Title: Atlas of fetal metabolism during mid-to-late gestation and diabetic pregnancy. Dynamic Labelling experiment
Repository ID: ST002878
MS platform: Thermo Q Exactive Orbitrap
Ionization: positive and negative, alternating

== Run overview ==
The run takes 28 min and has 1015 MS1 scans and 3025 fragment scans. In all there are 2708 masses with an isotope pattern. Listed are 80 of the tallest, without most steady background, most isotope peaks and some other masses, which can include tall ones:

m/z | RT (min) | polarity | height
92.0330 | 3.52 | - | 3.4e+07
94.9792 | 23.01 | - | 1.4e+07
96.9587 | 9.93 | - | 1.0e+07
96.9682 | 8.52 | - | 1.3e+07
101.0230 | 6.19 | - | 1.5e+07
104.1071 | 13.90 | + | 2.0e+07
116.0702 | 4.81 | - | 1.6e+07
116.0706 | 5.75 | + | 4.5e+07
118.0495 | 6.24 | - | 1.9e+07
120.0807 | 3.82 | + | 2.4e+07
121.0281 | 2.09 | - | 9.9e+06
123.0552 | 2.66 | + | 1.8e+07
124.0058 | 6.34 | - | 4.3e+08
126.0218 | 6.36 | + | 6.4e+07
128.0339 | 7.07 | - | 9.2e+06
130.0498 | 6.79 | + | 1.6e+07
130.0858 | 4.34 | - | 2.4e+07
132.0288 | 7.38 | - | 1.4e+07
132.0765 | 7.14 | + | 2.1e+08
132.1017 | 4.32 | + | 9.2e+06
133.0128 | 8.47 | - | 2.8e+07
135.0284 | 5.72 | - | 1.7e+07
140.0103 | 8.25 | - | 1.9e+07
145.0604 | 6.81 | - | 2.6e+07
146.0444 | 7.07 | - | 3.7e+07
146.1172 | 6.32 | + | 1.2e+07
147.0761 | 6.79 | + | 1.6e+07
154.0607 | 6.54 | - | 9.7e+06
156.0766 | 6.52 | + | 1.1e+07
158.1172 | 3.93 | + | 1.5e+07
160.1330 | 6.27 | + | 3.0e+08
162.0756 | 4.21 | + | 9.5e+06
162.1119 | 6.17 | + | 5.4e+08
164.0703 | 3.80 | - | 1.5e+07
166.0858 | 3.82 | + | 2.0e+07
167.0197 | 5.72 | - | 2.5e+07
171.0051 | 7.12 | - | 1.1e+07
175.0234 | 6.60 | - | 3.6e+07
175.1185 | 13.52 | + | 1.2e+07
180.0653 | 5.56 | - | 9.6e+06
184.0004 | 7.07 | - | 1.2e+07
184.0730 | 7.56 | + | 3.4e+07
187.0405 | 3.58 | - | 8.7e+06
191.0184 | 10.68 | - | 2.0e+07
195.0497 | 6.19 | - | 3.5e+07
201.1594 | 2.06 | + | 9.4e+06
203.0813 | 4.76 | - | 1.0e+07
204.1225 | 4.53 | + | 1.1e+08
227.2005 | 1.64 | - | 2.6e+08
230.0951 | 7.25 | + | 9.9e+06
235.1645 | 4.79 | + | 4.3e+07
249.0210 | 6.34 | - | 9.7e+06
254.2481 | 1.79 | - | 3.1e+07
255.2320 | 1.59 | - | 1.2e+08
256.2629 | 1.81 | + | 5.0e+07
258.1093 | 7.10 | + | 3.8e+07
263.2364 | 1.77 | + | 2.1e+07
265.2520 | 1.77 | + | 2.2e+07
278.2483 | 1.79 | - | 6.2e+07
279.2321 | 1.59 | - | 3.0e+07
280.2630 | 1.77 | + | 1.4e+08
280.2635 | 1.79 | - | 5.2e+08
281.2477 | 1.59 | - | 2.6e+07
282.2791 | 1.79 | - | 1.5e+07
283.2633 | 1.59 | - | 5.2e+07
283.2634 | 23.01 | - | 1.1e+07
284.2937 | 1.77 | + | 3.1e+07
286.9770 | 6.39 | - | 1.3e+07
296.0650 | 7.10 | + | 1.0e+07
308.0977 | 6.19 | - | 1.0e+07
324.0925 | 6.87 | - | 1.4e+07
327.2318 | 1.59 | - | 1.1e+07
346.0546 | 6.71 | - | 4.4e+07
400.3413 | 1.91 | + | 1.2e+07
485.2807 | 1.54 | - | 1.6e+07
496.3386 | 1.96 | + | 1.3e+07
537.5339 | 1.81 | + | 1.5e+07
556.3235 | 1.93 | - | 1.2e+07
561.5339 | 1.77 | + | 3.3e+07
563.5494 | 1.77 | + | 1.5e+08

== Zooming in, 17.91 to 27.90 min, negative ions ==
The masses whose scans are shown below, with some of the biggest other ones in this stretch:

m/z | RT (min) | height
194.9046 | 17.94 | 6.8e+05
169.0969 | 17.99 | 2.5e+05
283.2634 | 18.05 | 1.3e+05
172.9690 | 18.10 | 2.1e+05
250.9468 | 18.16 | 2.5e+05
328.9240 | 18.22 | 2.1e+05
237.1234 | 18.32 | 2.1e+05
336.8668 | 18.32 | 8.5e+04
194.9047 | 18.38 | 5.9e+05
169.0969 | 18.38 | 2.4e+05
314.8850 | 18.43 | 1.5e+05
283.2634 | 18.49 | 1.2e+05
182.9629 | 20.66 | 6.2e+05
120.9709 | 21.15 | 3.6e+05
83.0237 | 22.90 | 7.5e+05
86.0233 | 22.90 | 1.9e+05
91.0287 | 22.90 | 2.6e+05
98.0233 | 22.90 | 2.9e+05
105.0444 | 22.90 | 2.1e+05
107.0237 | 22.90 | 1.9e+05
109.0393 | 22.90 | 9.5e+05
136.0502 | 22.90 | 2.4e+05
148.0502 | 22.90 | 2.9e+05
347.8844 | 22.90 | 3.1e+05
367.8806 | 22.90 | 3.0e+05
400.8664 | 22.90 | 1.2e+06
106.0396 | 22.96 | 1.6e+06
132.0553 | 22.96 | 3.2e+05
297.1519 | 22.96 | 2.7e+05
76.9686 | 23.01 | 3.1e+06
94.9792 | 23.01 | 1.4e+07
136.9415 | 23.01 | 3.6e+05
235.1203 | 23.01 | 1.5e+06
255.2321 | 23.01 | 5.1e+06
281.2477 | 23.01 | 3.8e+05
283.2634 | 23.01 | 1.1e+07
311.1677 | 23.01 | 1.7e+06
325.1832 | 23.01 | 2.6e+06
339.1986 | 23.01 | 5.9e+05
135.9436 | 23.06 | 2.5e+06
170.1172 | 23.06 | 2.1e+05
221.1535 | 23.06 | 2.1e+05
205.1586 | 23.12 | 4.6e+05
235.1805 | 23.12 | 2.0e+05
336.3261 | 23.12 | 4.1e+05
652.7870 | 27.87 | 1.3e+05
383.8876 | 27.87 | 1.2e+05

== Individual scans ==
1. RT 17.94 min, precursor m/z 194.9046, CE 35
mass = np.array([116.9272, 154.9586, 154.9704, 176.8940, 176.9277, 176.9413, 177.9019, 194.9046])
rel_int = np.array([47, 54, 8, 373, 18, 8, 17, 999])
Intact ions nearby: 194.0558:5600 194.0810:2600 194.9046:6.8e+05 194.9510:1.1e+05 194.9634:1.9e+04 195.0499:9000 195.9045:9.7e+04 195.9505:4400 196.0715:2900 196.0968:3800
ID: Reads as inorganic or metal-containing ion. (p = 0.80)

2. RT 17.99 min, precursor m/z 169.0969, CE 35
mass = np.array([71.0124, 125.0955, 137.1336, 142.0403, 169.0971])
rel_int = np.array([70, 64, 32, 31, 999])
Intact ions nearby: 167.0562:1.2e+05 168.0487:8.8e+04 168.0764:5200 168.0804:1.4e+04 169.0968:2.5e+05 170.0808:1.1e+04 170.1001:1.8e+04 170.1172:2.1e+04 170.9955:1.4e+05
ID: Ion formula C8H13N2O2-; adduct and structure open. This scan alone may not settle the call.

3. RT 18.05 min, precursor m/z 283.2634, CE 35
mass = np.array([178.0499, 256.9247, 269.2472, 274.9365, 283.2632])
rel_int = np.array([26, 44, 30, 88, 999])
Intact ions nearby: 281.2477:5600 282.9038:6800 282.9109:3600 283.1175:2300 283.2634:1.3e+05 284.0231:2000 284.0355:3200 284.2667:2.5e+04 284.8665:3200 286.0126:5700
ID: Ion C18H35O2-, likely [M-H]- of C18H36O2; structure open.

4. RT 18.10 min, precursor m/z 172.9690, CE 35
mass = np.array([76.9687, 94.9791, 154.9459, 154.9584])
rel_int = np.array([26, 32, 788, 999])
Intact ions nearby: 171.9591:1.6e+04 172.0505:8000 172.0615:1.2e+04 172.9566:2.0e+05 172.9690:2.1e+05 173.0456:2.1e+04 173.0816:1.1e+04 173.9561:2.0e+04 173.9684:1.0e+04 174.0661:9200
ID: Reads as inorganic or metal-containing ion. (p = 0.80) The spectrum may be mixed.

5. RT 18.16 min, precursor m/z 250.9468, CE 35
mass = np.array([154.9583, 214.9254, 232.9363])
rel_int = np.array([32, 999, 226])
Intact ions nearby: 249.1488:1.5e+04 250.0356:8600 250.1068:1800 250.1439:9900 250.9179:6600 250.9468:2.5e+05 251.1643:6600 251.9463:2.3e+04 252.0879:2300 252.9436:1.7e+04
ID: Reads as inorganic or metal-containing ion. (p = 0.80)

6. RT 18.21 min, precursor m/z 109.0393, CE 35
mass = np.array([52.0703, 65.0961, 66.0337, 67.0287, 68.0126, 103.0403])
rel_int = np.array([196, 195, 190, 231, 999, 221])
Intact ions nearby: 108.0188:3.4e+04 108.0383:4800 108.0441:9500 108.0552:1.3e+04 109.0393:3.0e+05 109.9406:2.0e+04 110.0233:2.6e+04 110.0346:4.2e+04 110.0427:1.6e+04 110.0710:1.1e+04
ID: Mass differences fit C2H2O to 67.0287, HNCO to 66.0337.

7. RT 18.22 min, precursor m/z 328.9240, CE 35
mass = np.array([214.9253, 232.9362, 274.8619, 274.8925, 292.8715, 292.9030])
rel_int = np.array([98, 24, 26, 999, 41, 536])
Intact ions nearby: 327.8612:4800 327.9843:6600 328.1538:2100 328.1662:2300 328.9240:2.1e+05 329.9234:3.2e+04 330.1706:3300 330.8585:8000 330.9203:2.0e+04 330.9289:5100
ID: Reads as inorganic or metal-containing ion. (p = 0.80)

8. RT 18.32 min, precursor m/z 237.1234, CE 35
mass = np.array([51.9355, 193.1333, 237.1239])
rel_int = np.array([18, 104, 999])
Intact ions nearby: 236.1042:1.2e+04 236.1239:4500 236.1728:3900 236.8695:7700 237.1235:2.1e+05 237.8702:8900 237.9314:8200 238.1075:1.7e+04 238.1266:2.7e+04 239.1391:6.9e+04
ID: Ion formula C12H17N2O3-; adduct and structure open. This scan alone may not settle the call.

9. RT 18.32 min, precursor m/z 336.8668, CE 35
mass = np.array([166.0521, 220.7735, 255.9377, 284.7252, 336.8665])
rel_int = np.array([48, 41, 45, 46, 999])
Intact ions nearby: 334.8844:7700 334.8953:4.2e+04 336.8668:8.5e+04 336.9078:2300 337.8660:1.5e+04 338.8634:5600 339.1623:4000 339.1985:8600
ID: Reads as inorganic or metal-containing ion. (p = 0.65)

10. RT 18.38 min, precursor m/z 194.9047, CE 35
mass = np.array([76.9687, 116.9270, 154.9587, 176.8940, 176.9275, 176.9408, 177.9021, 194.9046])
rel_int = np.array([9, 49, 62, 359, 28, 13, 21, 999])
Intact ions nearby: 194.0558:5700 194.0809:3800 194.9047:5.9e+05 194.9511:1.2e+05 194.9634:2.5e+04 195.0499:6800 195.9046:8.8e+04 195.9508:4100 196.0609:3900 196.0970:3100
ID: Reads as inorganic or metal-containing ion. (p = 0.80)

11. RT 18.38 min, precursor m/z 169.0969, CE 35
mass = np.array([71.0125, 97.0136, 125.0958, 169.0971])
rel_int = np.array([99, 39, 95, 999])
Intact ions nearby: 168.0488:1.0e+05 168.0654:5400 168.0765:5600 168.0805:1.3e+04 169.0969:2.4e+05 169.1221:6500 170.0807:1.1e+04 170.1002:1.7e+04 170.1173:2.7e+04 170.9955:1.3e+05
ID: Ion formula C8H13N2O2-; adduct and structure open. This scan alone may not settle the call.

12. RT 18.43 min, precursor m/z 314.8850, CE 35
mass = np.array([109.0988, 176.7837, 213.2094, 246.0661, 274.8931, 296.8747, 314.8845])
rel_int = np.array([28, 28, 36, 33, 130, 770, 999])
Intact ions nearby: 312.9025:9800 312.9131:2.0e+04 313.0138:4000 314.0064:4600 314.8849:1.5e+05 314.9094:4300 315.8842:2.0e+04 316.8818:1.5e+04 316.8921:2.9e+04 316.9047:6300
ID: Reads as inorganic or metal-containing ion. (p = 0.65)

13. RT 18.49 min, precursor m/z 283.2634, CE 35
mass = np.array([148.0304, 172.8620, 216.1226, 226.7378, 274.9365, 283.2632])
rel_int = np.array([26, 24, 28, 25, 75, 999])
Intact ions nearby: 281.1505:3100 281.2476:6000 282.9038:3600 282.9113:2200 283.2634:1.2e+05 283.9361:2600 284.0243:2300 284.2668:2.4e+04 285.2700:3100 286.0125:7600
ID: Ion formula C18H35O2-; adduct and structure open.

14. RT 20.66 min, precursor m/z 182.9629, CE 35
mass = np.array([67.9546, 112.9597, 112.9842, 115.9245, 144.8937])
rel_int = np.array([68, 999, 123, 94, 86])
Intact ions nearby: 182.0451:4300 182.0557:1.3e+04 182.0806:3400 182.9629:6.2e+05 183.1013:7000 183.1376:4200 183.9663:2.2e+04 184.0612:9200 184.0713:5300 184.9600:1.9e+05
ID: Reads as inorganic or metal-containing ion. (p = 0.65)

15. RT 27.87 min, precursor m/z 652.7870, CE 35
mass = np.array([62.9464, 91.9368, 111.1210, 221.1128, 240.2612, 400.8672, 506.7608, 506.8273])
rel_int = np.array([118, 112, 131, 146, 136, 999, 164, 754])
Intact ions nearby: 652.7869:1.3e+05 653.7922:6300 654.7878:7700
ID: Reads as inorganic or metal-containing ion. (p = 0.65)

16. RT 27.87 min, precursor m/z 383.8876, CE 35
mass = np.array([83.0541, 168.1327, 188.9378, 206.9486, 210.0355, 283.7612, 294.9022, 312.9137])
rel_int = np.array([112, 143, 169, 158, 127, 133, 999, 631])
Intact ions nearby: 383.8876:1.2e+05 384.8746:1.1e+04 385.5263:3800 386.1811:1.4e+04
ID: Reads as inorganic or metal-containing ion. (p = 0.80)

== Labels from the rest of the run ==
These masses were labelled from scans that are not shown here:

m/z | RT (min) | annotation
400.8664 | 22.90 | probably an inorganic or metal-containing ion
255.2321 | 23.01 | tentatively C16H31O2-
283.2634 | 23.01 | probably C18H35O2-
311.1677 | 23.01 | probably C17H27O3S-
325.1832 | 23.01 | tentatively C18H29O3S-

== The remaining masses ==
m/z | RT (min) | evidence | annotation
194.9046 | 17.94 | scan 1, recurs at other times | probably an inorganic or metal-containing ion (perhaps background, or a peak's tail)
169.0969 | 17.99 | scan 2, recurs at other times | probably C8H13N2O2- (perhaps background, or a peak's tail)
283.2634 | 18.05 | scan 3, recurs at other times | probably C18H36O2 [M-H]- (perhaps background, or a peak's tail)
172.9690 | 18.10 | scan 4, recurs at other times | probably an inorganic or metal-containing ion (perhaps background, or a peak's tail)
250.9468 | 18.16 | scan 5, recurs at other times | probably an inorganic or metal-containing ion (perhaps background, or a peak's tail)
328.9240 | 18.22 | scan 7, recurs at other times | probably an inorganic or metal-containing ion (perhaps background, or a peak's tail)
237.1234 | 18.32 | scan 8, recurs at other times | probably C12H17N2O3- (perhaps background, or a peak's tail)
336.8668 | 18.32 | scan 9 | probably an inorganic or metal-containing ion
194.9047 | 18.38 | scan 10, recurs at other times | probably an inorganic or metal-containing ion (perhaps background, or a peak's tail)
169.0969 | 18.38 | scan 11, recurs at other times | probably C8H13N2O2- (perhaps background, or a peak's tail)
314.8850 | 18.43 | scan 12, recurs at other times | probably an inorganic or metal-containing ion (perhaps background, or a peak's tail)
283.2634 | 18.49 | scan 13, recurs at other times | probably C18H35O2- (perhaps background, or a peak's tail)
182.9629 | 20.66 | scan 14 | probably an inorganic or metal-containing ion
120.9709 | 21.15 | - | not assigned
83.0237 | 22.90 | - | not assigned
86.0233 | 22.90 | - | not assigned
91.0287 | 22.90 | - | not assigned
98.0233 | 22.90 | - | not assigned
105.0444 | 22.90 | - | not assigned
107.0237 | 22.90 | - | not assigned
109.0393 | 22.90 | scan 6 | not assigned
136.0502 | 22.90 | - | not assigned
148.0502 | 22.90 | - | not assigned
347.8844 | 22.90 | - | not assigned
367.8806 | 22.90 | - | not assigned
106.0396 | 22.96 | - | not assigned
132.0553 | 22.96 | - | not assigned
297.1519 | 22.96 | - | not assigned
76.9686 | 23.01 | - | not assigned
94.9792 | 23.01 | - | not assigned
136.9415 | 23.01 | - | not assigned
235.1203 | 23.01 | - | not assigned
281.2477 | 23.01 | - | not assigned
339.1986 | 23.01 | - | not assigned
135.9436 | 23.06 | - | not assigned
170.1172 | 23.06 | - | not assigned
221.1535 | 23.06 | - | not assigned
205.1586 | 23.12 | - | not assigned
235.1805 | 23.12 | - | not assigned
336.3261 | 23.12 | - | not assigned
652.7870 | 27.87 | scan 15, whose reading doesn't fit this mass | not assigned
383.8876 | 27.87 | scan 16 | probably an inorganic or metal-containing ion